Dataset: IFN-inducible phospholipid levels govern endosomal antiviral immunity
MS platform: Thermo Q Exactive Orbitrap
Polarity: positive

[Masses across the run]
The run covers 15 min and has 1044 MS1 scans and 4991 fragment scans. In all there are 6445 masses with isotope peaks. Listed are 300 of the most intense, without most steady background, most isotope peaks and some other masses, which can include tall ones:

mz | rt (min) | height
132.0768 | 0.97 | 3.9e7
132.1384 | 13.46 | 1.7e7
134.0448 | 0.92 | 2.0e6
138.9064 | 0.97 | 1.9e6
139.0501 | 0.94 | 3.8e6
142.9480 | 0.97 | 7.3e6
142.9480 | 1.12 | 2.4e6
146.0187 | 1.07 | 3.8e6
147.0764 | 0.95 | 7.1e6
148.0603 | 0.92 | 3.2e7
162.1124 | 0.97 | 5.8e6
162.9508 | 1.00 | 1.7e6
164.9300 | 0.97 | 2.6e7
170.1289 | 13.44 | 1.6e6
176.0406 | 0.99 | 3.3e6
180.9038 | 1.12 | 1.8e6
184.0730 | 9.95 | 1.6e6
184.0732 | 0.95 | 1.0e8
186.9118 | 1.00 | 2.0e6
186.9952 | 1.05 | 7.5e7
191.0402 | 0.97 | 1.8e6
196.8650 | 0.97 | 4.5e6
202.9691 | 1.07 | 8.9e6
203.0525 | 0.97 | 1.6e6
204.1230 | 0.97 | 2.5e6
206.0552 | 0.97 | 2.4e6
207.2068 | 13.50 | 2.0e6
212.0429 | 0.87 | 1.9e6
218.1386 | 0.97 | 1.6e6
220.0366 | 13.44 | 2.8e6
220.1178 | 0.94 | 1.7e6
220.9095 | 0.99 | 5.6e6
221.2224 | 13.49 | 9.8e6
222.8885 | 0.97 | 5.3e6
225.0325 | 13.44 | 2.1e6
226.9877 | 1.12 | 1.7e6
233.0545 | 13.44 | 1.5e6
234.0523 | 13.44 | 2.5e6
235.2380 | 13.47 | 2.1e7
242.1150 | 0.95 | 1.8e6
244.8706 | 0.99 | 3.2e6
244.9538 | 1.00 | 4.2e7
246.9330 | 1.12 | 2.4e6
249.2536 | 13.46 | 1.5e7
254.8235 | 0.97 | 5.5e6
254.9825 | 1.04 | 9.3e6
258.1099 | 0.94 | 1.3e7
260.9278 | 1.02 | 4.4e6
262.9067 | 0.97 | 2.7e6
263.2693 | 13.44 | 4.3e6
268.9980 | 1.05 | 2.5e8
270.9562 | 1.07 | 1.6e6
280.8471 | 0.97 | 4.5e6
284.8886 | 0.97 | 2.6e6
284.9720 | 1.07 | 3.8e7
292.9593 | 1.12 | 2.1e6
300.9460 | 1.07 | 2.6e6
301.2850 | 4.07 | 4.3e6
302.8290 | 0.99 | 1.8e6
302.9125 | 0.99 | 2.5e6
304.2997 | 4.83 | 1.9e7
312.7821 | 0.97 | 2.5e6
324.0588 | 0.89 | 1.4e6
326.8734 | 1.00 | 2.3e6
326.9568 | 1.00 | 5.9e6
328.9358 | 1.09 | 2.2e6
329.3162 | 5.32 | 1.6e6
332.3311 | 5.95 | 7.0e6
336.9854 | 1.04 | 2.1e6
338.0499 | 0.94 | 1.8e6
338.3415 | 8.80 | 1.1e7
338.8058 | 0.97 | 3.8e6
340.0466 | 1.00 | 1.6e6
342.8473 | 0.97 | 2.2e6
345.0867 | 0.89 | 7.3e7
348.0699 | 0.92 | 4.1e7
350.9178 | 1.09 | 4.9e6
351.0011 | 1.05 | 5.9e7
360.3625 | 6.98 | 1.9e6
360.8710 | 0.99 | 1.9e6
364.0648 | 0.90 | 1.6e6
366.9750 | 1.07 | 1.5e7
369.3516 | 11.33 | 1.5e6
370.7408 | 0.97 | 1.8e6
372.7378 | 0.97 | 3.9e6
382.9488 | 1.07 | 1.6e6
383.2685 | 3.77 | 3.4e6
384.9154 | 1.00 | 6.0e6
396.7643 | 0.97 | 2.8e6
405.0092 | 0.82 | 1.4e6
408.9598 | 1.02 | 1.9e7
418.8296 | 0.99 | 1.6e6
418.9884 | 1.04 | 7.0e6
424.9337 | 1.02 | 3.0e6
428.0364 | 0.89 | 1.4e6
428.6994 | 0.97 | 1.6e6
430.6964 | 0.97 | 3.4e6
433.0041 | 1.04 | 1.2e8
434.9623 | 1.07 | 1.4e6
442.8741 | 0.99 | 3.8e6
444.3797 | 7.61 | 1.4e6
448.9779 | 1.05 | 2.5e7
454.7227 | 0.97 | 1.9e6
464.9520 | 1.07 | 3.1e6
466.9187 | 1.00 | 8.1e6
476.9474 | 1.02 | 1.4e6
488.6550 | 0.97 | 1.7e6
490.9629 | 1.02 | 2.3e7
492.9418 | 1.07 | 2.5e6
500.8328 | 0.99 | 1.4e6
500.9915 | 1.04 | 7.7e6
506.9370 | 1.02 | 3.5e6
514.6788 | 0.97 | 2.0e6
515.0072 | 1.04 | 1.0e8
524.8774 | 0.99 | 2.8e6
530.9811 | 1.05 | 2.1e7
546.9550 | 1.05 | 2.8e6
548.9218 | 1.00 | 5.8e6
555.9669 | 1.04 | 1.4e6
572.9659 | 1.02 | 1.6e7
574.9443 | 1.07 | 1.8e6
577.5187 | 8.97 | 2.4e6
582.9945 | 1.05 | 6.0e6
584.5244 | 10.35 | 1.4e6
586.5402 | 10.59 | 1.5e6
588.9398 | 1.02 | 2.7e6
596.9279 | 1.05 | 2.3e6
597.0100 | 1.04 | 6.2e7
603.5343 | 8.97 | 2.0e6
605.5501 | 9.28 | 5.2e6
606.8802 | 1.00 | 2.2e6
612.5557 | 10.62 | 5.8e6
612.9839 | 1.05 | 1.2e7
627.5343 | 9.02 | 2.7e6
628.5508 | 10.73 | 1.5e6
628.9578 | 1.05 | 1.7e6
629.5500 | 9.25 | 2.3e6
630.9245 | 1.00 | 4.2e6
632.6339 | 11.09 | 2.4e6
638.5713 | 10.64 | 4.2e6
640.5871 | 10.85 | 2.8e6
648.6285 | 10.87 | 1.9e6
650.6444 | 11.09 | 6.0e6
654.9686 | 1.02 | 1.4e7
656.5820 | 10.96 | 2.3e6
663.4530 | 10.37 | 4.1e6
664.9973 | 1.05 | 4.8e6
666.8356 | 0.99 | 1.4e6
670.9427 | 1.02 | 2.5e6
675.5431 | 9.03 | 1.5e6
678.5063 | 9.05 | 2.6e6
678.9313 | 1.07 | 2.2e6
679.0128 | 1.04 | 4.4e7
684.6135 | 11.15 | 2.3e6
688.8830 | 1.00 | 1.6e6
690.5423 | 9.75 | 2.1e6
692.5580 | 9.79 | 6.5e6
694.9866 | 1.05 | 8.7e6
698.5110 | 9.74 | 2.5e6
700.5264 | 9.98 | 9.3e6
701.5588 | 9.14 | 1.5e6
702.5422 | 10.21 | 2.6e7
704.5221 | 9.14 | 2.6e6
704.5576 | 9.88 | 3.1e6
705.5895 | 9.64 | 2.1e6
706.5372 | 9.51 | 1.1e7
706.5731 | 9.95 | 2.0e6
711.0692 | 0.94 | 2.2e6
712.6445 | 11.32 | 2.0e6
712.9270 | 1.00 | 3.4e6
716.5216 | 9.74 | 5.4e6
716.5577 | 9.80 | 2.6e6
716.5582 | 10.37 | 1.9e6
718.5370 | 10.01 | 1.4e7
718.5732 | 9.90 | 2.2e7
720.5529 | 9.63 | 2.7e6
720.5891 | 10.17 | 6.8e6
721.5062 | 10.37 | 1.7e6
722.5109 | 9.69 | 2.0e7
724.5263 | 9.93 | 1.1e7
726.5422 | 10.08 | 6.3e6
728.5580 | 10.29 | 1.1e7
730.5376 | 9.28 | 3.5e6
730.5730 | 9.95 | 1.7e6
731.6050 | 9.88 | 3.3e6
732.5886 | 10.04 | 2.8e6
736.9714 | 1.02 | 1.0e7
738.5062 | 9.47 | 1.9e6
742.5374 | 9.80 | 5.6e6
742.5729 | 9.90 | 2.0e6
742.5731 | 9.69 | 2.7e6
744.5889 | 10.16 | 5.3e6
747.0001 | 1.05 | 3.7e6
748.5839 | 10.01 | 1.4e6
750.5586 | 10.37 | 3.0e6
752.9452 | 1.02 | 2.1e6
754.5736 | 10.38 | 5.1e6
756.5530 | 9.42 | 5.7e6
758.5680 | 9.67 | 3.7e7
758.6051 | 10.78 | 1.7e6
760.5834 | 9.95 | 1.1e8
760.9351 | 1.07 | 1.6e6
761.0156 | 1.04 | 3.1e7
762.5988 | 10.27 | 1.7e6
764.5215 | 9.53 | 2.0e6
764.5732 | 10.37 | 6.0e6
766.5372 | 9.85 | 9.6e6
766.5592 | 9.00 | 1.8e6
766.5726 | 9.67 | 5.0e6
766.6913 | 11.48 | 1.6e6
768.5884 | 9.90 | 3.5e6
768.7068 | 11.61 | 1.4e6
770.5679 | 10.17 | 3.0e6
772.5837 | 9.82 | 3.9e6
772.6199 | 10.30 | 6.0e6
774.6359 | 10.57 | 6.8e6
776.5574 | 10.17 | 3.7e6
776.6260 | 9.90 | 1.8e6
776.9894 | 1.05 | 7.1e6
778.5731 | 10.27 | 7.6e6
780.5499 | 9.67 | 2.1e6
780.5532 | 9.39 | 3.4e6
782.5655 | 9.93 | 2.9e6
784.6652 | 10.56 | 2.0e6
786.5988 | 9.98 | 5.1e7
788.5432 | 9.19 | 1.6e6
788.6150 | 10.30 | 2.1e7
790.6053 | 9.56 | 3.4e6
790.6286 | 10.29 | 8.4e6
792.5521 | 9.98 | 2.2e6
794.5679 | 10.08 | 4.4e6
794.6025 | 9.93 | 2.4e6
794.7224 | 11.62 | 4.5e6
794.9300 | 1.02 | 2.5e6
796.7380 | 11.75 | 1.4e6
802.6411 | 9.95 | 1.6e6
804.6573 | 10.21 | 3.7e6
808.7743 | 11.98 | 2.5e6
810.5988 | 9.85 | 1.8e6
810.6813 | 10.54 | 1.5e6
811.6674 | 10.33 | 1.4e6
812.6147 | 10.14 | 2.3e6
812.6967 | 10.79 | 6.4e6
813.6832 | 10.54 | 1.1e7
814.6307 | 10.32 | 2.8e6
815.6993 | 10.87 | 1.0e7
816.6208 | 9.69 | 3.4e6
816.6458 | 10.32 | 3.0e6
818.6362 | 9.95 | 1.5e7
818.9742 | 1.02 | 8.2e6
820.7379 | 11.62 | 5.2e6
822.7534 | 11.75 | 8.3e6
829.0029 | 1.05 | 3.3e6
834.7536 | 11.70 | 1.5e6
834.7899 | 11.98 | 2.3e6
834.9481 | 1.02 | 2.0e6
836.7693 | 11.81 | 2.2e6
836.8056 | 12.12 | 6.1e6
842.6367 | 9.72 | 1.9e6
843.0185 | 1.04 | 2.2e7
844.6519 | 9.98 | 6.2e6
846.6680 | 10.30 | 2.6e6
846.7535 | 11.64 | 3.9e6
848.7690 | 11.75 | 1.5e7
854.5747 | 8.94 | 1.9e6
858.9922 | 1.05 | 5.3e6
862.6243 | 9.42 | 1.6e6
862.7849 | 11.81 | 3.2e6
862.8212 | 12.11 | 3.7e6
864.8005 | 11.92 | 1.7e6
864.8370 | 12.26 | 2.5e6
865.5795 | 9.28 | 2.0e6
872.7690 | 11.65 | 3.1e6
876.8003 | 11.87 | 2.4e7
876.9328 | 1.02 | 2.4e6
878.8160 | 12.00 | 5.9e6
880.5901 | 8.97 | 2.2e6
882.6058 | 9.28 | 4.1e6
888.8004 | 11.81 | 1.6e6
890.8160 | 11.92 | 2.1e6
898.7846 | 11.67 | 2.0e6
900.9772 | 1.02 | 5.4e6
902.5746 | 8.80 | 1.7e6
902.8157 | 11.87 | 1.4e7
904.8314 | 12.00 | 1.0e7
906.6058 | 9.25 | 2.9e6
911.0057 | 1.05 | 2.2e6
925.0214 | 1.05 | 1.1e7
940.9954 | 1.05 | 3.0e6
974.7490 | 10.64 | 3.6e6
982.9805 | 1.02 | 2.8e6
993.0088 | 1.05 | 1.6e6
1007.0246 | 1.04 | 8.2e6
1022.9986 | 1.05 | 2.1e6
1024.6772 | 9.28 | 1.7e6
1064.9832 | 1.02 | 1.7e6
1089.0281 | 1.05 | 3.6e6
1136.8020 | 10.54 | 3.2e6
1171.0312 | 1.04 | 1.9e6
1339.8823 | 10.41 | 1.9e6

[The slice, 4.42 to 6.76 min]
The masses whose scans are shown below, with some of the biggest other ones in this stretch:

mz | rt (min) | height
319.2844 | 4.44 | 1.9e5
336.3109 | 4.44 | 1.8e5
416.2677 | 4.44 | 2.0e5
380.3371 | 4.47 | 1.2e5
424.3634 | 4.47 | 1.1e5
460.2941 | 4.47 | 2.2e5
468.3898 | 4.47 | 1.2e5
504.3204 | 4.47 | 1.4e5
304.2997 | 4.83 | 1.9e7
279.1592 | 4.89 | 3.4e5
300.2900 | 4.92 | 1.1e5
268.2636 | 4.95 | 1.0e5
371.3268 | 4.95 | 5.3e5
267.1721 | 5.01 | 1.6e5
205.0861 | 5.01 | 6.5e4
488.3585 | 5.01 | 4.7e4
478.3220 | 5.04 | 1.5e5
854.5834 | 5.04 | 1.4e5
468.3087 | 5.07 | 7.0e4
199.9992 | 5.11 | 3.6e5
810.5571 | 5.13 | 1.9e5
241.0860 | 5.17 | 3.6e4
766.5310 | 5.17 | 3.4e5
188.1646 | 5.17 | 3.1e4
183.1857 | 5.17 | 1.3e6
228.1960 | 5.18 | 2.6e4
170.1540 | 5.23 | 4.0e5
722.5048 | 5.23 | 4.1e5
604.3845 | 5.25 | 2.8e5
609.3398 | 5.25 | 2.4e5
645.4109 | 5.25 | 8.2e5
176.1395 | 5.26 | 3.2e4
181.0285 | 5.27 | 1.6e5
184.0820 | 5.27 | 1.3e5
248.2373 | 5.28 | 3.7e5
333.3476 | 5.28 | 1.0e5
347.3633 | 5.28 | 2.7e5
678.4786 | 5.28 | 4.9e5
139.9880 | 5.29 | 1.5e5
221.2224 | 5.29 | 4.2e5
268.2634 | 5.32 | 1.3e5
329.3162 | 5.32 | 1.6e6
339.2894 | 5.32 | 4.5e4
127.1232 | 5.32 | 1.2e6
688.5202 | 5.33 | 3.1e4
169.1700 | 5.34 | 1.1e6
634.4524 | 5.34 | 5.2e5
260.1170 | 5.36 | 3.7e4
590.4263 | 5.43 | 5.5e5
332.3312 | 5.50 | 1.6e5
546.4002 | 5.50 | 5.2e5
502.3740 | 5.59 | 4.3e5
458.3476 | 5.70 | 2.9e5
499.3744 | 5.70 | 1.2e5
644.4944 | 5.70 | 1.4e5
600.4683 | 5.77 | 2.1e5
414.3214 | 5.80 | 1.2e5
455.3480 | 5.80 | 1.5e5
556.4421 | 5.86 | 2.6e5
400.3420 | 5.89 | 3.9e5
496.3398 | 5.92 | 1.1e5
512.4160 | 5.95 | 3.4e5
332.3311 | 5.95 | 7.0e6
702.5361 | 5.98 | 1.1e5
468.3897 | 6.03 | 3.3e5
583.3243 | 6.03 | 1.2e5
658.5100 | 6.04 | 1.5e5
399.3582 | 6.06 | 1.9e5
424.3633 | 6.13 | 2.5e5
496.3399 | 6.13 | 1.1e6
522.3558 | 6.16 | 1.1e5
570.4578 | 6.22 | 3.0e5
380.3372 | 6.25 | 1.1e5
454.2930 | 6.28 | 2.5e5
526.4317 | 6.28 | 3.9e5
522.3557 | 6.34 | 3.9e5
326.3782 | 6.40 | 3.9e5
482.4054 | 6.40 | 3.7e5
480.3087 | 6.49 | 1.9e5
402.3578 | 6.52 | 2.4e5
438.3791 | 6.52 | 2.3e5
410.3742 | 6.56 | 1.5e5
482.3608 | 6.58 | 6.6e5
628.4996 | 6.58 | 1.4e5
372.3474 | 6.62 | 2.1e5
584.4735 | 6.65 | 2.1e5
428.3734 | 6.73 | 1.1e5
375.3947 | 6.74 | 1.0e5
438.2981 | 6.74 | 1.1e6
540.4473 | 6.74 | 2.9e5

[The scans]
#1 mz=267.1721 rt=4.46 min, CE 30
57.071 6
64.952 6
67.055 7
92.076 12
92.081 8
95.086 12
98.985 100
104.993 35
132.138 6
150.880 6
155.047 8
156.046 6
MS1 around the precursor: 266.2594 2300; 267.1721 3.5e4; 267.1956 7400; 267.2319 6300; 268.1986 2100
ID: [M+H]+ of C12H27O4P; best candidate, uncertain: Tributyl phosphate, CCCCOP(=O)(OCCCC)OCCCC. Class: Organic phosphoric acids and derivatives.
Possible structures for C12H27O4P [M+H]+ (probability):
Tributyl phosphate, CCCCOP(=O)(OCCCC)OCCCC (64%)
Triisobutyl phosphate, CC(C)COP(=O)(OCC(C)C)OCC(C)C (6%)
not listed (30%)
Annotated peaks:
155.047 C4H12O4P+
98.985 H4O4P+
95.086 C7H11+
67.055 C5H7+
57.071 C4H9+

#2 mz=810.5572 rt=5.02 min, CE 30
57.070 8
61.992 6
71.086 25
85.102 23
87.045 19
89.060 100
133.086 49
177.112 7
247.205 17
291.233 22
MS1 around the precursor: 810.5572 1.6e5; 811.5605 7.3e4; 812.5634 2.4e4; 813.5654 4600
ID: C41H80NO14+; most likely C41H76O14 as [M+NH4]+. No structure assigned.
Possible structures for C41H76O14 [M+NH4]+ (probability):
CCCCCCCCCc1ccc(OCCOCCOCCOCCOCCOCCOCCOCCOCCOCCOCCOCCOCCO)cc1 (46%)
CCCCCCC(C)(C)c1ccc(OCCOCCOCCOCCOCCOCCOCCOCCOCCOCCOCCOCCOCCO)cc1 (7%)
CCC(C)CCC(CC)c1ccc(OCCOCCOCCOCCOCCOCCOCCOCCOCCOCCOCCOCCOCCO)cc1 (5%)
CCCCCC(C)(CC)c1ccc(OCCOCCOCCOCCOCCOCCOCCOCCOCCOCCOCCOCCOCCO)cc1 (4%)
not listed (38%)
Annotated peaks:
291.233 C19H31O2+
177.112 C8H17O4+
133.086 C6H13O3+
89.060 C4H9O2+
87.045 C4H7O2+
85.102 C6H13+
71.086 C5H11+
57.070 C4H9+

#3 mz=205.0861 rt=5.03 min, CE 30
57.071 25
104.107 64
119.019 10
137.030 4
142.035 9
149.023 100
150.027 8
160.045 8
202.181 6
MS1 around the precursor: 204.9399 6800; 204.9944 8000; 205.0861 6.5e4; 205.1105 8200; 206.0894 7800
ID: Composition C12H13O3+; not identified further.
Annotated peaks:
149.023 C8H5O3+ (loss of C4H8)
57.071 C4H9+

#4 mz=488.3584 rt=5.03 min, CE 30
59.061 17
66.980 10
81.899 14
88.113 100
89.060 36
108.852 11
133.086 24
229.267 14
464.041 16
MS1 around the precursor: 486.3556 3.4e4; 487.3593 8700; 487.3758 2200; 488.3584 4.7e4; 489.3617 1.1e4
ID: Fragments with one fitting formula: 133.086 C6H13O3+, 89.060 C4H9O2+, 88.113 C5H14N+. Tentative formulas, best first: C26H50NO7+, score 0.50. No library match.

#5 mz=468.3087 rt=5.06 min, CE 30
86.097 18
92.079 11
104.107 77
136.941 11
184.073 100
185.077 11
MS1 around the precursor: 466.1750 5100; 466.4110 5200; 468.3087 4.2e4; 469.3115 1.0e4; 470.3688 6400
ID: Lipid: LPC 14:0 (C22H46NO7P, [M+H]+).
Annotated peaks:
184.073 C5H15NO4P+
104.107 C5H14NO+
86.097 C5H12N+

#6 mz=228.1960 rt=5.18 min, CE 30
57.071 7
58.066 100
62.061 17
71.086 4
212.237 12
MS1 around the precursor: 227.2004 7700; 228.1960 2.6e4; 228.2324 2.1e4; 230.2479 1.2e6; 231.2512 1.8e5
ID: Composition C13H26NO2+; not identified further.
Annotated peaks:
71.086 C5H11+
62.061 C2H8NO+
58.066 C3H8N+
57.071 C4H9+

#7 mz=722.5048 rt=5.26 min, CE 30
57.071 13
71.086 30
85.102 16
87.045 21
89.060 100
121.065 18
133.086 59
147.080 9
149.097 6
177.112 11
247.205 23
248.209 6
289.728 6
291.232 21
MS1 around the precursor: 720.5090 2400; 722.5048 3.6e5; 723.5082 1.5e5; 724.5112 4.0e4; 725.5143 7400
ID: [M+NH4]+ of C37H68O12; a weak lead is CCCCCCCCCc1ccc(OCCOCCOCCOCCOCCOCCOCCOCCOCCOCCOCCO)cc1 or something close to it.
Possible structures for C37H68O12 [M+NH4]+ (probability):
CCCCCCCCCc1ccc(OCCOCCOCCOCCOCCOCCOCCOCCOCCOCCOCCO)cc1 (37%)
CCCCCCC(C)(C)c1ccc(OCCOCCOCCOCCOCCOCCOCCOCCOCCOCCOCCO)cc1 (11%)
CCC(C)CCC(CC)c1ccc(OCCOCCOCCOCCOCCOCCOCCOCCOCCOCCOCCO)cc1 (6%)
not listed (46%)
Annotated peaks:
149.097 C10H13O+
147.080 C10H11O+
133.086 C6H13O3+
121.065 C8H9O+
89.060 C4H9O2+
87.045 C4H7O2+
85.102 C6H13+
71.086 C5H11+
57.071 C4H9+

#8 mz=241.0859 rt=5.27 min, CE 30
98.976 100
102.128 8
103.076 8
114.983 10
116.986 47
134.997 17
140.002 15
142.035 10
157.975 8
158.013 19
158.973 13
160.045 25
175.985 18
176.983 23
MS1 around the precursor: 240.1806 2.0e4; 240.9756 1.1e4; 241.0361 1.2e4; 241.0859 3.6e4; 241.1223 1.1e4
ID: Fragments with one fitting formula: 103.076 C5H11O2+, 102.128 C6H16N+. No formula scored well. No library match. The spectrum may be mixed.

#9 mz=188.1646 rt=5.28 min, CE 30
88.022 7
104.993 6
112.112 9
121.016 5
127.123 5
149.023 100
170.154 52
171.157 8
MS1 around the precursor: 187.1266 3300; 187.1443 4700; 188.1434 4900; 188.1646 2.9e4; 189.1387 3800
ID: Best ion formula, uncertain: C10H22NO2+. This ion alone may not settle the call. Some main peaks are unassigned, so the spectrum may be mixed.

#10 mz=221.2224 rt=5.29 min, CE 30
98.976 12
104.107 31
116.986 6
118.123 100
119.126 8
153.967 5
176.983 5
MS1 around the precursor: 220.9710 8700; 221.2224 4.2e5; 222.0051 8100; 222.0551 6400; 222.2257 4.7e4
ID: Fragments with one fitting formula: 118.123 C6H16NO+, 104.107 C5H14NO+. No formula scored well. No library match.

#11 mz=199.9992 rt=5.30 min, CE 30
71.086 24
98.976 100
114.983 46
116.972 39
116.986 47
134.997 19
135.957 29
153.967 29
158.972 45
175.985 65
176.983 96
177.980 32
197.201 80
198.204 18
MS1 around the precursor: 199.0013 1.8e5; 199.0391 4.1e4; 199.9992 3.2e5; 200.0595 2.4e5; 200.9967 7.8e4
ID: Reads as inorganic or metal-containing ion. This scan alone may not settle the call. The spectrum may be mixed.

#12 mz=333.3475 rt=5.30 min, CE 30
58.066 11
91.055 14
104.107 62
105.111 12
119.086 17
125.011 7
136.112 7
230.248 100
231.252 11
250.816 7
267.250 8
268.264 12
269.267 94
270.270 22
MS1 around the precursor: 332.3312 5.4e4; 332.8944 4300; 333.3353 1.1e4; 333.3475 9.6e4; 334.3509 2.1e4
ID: Fragments with one fitting formula: 119.086 C9H11+, 104.107 C5H14NO+, 91.055 C7H7+. No formula scored well. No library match.

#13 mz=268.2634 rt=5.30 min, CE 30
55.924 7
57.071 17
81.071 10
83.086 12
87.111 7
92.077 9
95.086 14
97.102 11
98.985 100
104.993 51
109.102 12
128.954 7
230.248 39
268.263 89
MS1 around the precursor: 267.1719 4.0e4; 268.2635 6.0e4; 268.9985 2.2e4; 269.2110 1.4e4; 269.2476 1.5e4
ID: Best ion formula, uncertain: C17H34NO+. May be an in-source fragment.

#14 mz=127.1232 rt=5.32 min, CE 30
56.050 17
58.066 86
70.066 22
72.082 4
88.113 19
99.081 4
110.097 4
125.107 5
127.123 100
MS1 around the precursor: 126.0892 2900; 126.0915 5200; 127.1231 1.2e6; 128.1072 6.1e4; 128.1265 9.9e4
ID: C7H15N2+; most likely C7H14N2 as [M+H]+. No structure assigned.
Annotated peaks:
127.123 precursor
110.097 C7H12N+ (loss of NH3)
88.113 C5H14N+ (loss of C2HN)
72.082 C4H10N+ (loss of C3H5N)
70.066 C4H8N+ (loss of C3H7N)
58.066 C3H8N+ (loss of C4H7N)
56.050 C3H6N+ (loss of C4H9N)

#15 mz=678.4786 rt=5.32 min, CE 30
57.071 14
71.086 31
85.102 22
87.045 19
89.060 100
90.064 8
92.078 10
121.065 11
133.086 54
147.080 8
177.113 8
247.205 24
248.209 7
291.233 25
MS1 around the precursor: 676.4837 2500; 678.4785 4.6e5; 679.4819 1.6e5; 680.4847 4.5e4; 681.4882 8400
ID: C35H68NO11+; most likely C35H64O11 as [M+NH4]+. No structure assigned.
Possible structures for C35H64O11 [M+NH4]+ (probability):
CCCCCCCCCc1ccc(OCCOCCOCCOCCOCCOCCOCCOCCOCCOCCO)cc1 (29%)
CCCCCCC(C)(C)c1ccc(OCCOCCOCCOCCOCCOCCOCCOCCOCCOCCO)cc1 (14%)
CC(C)C(C)CC(C)(C)c1ccc(OCCOCCOCCOCCOCCOCCOCCOCCOCCOCCO)cc1 (6%)
CC(C)CCCCCCc1ccc(OCCOCCOCCOCCOCCOCCOCCOCCOCCOCCO)cc1 (3%)
not listed (48%)
Annotated peaks:
291.233 C19H31O2+
177.113 C8H17O4+
147.080 C10H11O+
133.086 C6H13O3+
121.065 C8H9O+
89.060 C4H9O2+
87.045 C4H7O2+
85.102 C6H13+
71.086 C5H11+
57.071 C4H9+

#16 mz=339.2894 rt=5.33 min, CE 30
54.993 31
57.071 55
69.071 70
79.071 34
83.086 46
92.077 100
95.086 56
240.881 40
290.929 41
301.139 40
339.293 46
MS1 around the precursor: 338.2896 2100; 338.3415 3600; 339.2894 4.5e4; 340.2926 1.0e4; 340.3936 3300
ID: Best ion formula, uncertain: C21H39O3+. May be an in-source fragment. Some main peaks are unassigned, so the spectrum may be mixed.

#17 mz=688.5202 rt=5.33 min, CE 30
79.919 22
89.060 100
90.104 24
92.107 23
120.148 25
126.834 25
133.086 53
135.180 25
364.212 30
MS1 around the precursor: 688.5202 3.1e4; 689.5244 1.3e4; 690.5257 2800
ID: Best ion formula, uncertain: C34H74NO12+.
Annotated peaks:
364.212 C20H30NO5+
133.086 C6H13O3+
89.060 C4H9O2+

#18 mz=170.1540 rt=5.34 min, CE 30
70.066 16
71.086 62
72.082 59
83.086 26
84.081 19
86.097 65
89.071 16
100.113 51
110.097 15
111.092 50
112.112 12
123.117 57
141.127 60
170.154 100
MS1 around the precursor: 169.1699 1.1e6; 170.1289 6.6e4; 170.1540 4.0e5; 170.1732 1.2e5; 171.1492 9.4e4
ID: C10H20NO+; most likely C10H19NO as [M+H]+. No structure assigned.
Annotated peaks:
170.154 precursor
141.127 C9H17O+ (loss of CH3N)
123.117 C9H15+ (loss of CH5NO)
112.112 C7H14N+ (loss of C3H6O)
110.097 C7H12N+ (loss of C3H8O)
100.113 C6H14N+ (loss of C4H6O)
86.097 C5H12N+ (loss of C5H8O)
84.081 C5H10N+ (loss of C5H10O)
83.086 C6H11+ (loss of C4H9NO)
72.082 C4H10N+ (loss of C6H10O)
71.086 C5H11+ (loss of C5H9NO)
70.066 C4H8N+

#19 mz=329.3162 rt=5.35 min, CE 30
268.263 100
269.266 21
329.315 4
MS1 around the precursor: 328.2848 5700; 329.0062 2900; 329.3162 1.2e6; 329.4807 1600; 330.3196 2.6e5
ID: Composition C19H41N2O2+; not identified further. This scan alone may not settle the call.

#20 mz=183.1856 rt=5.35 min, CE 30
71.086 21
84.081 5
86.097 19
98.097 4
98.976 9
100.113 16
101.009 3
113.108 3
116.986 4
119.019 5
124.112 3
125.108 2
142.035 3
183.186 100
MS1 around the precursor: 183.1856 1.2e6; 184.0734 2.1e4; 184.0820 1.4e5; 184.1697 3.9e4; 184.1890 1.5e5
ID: C11H23N2+; most likely C11H22N2 as [M+H]+. No structure assigned.
Annotated peaks:
183.186 precursor
125.108 C7H13N2+ (loss of C4H10)
124.112 C8H14N+ (loss of C3H9N)
113.108 C6H13N2+ (loss of C5H10)
100.113 C6H14N+ (loss of C5H9N)
98.097 C6H12N+ (loss of C5H11N)
86.097 C5H12N+ (loss of C6H11N)
84.081 C5H10N+ (loss of C6H13N)
71.086 C5H11+

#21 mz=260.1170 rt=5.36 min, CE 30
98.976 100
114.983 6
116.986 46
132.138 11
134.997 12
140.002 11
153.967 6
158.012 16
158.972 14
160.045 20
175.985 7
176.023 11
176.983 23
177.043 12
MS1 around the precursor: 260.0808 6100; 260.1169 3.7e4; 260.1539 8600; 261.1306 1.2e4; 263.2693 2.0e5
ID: Likely calcium adduct ion: CaC10H22NO4+. This scan alone may not settle the call.

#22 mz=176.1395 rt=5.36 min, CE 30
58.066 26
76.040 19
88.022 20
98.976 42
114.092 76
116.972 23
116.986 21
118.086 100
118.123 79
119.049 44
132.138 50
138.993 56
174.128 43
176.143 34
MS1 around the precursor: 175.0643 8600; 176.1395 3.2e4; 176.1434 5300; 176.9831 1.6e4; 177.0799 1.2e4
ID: Fragments with one fitting formula: 118.123 C6H16NO+, 118.086 C5H12NO2+, 114.092 C6H12NO+. No formula scored well. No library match.

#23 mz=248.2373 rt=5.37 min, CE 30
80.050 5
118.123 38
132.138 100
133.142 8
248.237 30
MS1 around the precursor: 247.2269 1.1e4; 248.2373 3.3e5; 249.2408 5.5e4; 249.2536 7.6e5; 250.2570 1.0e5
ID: Best ion formula, uncertain: C17H30N+. Some main peaks are unassigned, so the spectrum may be mixed.

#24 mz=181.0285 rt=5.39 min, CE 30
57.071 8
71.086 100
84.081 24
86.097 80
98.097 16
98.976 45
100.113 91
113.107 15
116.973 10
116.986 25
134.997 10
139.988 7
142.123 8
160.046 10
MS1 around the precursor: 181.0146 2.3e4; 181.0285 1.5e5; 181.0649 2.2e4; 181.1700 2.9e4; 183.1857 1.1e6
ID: No formula scored well. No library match.

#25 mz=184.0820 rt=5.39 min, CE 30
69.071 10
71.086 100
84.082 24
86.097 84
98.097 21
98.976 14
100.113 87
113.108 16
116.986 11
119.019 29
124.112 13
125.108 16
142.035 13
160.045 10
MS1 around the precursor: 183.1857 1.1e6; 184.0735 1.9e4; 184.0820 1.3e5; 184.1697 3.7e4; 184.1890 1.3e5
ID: Fragments with one fitting formula: 113.108 C6H13N2+. No formula scored well. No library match. The spectrum may be mixed.

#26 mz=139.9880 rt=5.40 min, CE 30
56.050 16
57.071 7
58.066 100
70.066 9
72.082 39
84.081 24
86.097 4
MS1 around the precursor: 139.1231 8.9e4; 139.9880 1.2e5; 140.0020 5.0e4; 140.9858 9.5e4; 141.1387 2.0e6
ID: No formula scored well. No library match.

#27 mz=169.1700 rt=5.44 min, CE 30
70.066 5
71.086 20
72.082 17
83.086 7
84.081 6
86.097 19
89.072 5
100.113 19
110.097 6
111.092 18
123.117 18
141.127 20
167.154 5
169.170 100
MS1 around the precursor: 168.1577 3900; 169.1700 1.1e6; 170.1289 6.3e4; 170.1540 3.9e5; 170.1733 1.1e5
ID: Best ion formula, uncertain: C10H21N2+.
Annotated peaks:
169.170 precursor
123.117 C9H15+ (loss of CH6N2)
111.092 C6H11N2+ (loss of C4H10)
110.097 C7H12N+ (loss of C3H9N)
100.113 C6H14N+ (loss of C4H7N)
86.097 C5H12N+ (loss of C5H9N)
84.081 C5H10N+ (loss of C5H11N)
83.086 C6H11+ (loss of C4H10N2)
72.082 C4H10N+ (loss of C6H11N)
71.086 C5H11+ (loss of C5H10N2)
70.066 C4H8N+ (loss of C6H13N)

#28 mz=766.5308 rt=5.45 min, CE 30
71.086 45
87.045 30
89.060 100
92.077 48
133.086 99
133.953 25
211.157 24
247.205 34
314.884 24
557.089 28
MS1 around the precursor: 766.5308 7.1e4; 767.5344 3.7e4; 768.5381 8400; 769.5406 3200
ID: Best ion formula, uncertain: C39H76NO13+.
Annotated peaks:
133.086 C6H13O3+
89.060 C4H9O2+
87.045 C4H7O2+
71.086 C5H11+

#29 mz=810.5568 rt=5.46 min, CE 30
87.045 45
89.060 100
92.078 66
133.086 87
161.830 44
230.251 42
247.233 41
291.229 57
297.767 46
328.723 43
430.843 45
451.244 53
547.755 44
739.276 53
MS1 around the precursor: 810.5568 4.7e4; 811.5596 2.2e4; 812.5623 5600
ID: Composition C41H80NO14+; not identified further. This scan alone may not settle the call. Some main peaks are unassigned, so the spectrum may be mixed.

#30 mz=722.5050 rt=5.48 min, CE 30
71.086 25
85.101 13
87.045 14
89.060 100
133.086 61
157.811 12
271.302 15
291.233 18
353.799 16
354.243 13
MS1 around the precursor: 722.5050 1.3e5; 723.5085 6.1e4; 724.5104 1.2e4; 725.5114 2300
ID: [M+NH4]+ of C37H68O12; a weak lead is CCCCCCCCCc1ccc(OCCOCCOCCOCCOCCOCCOCCOCCOCCOCCOCCO)cc1 or something close to it.
Possible structures for C37H68O12 [M+NH4]+ (probability):
CCCCCCCCCc1ccc(OCCOCCOCCOCCOCCOCCOCCOCCOCCOCCOCCO)cc1 (37%)
CCCCCCC(C)(C)c1ccc(OCCOCCOCCOCCOCCOCCOCCOCCOCCOCCOCCO)cc1 (11%)
CCC(C)CCC(CC)c1ccc(OCCOCCOCCOCCOCCOCCOCCOCCOCCOCCOCCO)cc1 (6%)
not listed (46%)
Annotated peaks:
354.243 C23H32NO2+
291.233 C19H31O2+
133.086 C6H13O3+
89.060 C4H9O2+
87.045 C4H7O2+
85.101 C6H13+
71.086 C5H11+

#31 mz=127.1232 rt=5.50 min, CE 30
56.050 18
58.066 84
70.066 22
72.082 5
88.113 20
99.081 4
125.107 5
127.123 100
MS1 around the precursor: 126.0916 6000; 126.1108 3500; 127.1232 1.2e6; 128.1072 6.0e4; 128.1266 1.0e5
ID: C7H15N2+; most likely C7H14N2 as [M+H]+. No structure assigned.
Annotated peaks:
127.123 precursor
88.113 C5H14N+ (loss of C2HN)
72.082 C4H10N+ (loss of C3H5N)
70.066 C4H8N+ (loss of C3H7N)
58.066 C3H8N+ (loss of C4H7N)
56.050 C3H6N+ (loss of C4H9N)

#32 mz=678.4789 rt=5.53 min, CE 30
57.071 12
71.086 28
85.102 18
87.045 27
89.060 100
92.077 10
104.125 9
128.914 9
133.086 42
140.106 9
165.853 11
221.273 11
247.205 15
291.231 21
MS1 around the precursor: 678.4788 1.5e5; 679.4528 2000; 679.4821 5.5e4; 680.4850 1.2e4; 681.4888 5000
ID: C35H68NO11+; most likely C35H64O11 as [M+NH4]+. No structure assigned.
Possible structures for C35H64O11 [M+NH4]+ (probability):
CCCCCCCCCc1ccc(OCCOCCOCCOCCOCCOCCOCCOCCOCCOCCO)cc1 (29%)
CCCCCCC(C)(C)c1ccc(OCCOCCOCCOCCOCCOCCOCCOCCOCCOCCO)cc1 (14%)
CC(C)C(C)CC(C)(C)c1ccc(OCCOCCOCCOCCOCCOCCOCCOCCOCCOCCO)cc1 (6%)
CC(C)CCCCCCc1ccc(OCCOCCOCCOCCOCCOCCOCCOCCOCCOCCO)cc1 (3%)
not listed (48%)
Annotated peaks:
133.086 C6H13O3+
89.060 C4H9O2+
87.045 C4H7O2+
85.102 C6H13+
71.086 C5H11+
57.071 C4H9+

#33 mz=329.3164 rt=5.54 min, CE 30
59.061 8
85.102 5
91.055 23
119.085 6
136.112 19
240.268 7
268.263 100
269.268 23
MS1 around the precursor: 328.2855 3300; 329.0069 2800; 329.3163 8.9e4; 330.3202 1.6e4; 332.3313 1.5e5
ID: Best ion formula, uncertain: C19H41N2O2+. This scan alone may not settle the call.

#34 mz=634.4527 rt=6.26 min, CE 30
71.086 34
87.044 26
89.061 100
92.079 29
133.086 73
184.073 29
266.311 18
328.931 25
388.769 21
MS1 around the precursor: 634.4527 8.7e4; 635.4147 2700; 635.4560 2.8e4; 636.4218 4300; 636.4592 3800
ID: [M+NH4]+ of C33H60O10; best candidate, uncertain: Nonoxynol-9, CCCCCCCCCc1ccc(OCCOCCOCCOCCOCCOCCOCCOCCOCCO)cc1.
Possible structures for C33H60O10 [M+NH4]+ (probability):
Nonoxynol-9, CCCCCCCCCc1ccc(OCCOCCOCCOCCOCCOCCOCCOCCOCCO)cc1 (66%)
not listed (34%)
Annotated peaks:
133.086 C6H13O3+
89.061 C4H9O2+
87.044 C4H7O2+
71.086 C5H11+

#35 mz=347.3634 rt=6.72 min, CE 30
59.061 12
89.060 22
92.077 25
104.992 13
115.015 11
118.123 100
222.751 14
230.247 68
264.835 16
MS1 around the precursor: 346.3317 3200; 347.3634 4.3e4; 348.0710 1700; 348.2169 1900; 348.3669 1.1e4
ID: Fragments with one fitting formula: 118.123 C6H16NO+, 89.060 C4H9O2+, 59.061 C2H7N2+. No formula scored well. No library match.

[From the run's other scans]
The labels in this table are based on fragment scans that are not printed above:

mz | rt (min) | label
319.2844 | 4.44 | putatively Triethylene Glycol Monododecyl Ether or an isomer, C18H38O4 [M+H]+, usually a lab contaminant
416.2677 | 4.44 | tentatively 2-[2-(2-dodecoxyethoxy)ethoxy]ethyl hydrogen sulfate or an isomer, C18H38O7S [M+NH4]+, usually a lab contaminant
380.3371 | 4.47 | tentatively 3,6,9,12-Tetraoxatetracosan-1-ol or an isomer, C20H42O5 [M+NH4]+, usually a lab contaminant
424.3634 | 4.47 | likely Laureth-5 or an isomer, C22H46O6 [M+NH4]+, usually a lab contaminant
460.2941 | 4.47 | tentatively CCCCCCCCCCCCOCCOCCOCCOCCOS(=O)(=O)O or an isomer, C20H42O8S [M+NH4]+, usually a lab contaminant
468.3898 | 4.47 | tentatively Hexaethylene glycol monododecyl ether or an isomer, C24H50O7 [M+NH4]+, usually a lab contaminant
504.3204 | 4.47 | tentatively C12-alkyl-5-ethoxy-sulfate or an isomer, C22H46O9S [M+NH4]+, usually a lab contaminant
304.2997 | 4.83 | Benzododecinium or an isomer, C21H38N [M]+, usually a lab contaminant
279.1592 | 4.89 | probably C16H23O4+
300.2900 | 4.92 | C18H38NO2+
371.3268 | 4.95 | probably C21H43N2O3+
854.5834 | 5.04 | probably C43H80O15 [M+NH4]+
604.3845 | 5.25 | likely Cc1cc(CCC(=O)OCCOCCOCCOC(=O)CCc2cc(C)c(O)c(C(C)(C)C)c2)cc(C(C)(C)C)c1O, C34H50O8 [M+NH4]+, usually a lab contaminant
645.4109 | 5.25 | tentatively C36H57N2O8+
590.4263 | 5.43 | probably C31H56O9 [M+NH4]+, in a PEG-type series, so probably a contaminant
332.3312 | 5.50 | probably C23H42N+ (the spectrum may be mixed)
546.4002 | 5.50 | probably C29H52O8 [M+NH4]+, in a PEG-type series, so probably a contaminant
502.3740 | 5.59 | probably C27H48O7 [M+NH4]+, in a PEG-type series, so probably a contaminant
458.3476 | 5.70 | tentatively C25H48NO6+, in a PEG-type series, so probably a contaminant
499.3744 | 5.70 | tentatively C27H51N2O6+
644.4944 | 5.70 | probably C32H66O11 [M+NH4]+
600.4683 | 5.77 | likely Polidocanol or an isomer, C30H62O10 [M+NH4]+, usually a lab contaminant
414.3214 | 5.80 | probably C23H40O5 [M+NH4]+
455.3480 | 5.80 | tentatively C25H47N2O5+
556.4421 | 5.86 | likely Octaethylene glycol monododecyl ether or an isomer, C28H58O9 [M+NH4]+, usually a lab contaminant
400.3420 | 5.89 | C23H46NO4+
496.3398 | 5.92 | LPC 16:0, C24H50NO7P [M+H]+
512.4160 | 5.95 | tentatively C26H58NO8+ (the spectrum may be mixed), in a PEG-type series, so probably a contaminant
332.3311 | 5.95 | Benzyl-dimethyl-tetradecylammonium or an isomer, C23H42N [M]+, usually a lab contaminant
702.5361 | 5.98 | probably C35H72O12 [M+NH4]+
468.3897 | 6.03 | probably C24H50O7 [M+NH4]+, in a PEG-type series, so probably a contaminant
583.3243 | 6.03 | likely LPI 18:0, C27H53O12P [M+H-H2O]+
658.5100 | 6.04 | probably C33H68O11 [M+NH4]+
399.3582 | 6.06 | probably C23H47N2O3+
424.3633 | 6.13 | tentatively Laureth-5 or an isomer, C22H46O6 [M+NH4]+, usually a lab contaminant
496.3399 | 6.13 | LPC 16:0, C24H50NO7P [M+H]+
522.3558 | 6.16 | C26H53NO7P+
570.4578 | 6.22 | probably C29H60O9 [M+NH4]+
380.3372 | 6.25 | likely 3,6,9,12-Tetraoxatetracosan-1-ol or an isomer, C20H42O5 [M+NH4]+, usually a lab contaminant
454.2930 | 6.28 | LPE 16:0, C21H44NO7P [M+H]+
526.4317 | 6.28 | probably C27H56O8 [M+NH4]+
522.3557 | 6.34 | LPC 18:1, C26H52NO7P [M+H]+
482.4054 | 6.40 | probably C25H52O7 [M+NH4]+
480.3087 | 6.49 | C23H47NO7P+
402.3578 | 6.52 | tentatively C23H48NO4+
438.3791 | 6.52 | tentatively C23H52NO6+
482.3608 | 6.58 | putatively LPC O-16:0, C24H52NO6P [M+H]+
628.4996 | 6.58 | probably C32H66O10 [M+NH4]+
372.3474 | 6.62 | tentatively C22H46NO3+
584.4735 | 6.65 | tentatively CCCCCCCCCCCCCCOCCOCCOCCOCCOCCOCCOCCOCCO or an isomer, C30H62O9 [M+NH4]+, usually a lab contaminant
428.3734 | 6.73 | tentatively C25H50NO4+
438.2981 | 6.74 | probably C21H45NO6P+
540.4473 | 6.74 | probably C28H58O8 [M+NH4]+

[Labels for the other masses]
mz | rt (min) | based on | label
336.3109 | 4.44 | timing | probably [M+NH4]+ of the molecule that gives 319.2844 (putatively Triethylene Glycol Monododecyl Ether or an isomer), usually a lab contaminant
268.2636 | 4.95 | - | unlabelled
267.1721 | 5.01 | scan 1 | tentatively Tributyl phosphate, C12H27O4P [M+H]+, usually a lab contaminant
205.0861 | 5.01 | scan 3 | C12H13O3+
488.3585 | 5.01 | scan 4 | unlabelled
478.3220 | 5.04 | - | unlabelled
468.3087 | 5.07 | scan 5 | LPC 14:0, C22H46NO7P [M+H]+
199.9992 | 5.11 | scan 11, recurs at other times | probably an inorganic or metal-containing ion (perhaps background, or a peak's tail)
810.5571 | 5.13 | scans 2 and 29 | probably C41H76O14 [M+NH4]+, in a PEG-type series, so probably a contaminant
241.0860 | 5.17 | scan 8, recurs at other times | unlabelled (perhaps background, or a peak's tail)
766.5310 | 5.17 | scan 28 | tentatively C39H76NO13+, in a PEG-type series, so probably a contaminant
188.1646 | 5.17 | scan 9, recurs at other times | tentatively C10H22NO2+ (the spectrum may be mixed) (perhaps background, or a peak's tail)
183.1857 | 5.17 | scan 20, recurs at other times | probably C11H22N2 [M+H]+ (perhaps background, or a peak's tail)
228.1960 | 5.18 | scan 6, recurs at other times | C13H26NO2+ (perhaps background, or a peak's tail)
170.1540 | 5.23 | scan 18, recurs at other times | probably C10H19NO [M+H]+ (perhaps background, or a peak's tail)
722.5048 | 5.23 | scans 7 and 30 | tentatively CCCCCCCCCc1ccc(OCCOCCOCCOCCOCCOCCOCCOCCOCCOCCOCCO)cc1 or an isomer, C37H68O12 [M+NH4]+, usually a lab contaminant
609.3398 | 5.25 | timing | probably [M+Na]+ of the molecule that gives 604.3845 (C34H50O8), usually a lab contaminant
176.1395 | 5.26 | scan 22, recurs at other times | unlabelled (perhaps background, or a peak's tail)
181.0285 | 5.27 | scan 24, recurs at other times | unlabelled (perhaps background, or a peak's tail)
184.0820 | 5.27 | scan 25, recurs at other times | unlabelled (perhaps background, or a peak's tail)
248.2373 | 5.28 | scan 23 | tentatively C17H30N+ (the spectrum may be mixed)
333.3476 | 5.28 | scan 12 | unlabelled
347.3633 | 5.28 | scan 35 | unlabelled
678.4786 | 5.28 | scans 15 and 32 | probably C35H64O11 [M+NH4]+, in a PEG-type series, so probably a contaminant
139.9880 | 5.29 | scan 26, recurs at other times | unlabelled (perhaps background, or a peak's tail)
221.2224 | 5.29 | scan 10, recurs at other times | unlabelled (perhaps background, or a peak's tail)
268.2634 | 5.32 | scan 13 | tentatively C17H34NO+
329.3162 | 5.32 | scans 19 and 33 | probably C19H41N2O2+
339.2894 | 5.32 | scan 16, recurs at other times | tentatively C21H39O3+ (the spectrum may be mixed) (perhaps background, or a peak's tail)
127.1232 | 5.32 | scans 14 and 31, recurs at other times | probably C7H14N2 [M+H]+ (perhaps background, or a peak's tail)
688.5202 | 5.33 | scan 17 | tentatively C34H74NO12+
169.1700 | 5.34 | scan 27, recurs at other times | tentatively C10H21N2+ (perhaps background, or a peak's tail)
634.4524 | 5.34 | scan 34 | tentatively Nonoxynol-9, C33H60O10 [M+NH4]+, usually a lab contaminant
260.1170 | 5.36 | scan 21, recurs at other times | probably a calcium adduct ion (perhaps background, or a peak's tail)
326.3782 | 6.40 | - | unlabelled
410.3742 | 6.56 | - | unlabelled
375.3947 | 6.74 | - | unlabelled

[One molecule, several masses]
- At 4.44 min, 2 masses probably come from one molecule, putatively Triethylene Glycol Monododecyl Ether or an isomer (C18H38O4), usually a lab contaminant: 319.2844 [M+H]+ and 336.3109 [M+NH4]+.
- At 5.25 min, 2 masses probably come from one molecule, likely Cc1cc(CCC(=O)OCCOCCOCCOC(=O)CCc2cc(C)c(O)c(C(C)(C)C)c2)cc(C(C)(C)C)c1O (C34H50O8), usually a lab contaminant: 604.3845 [M+NH4]+ and 609.3398 [M+Na]+.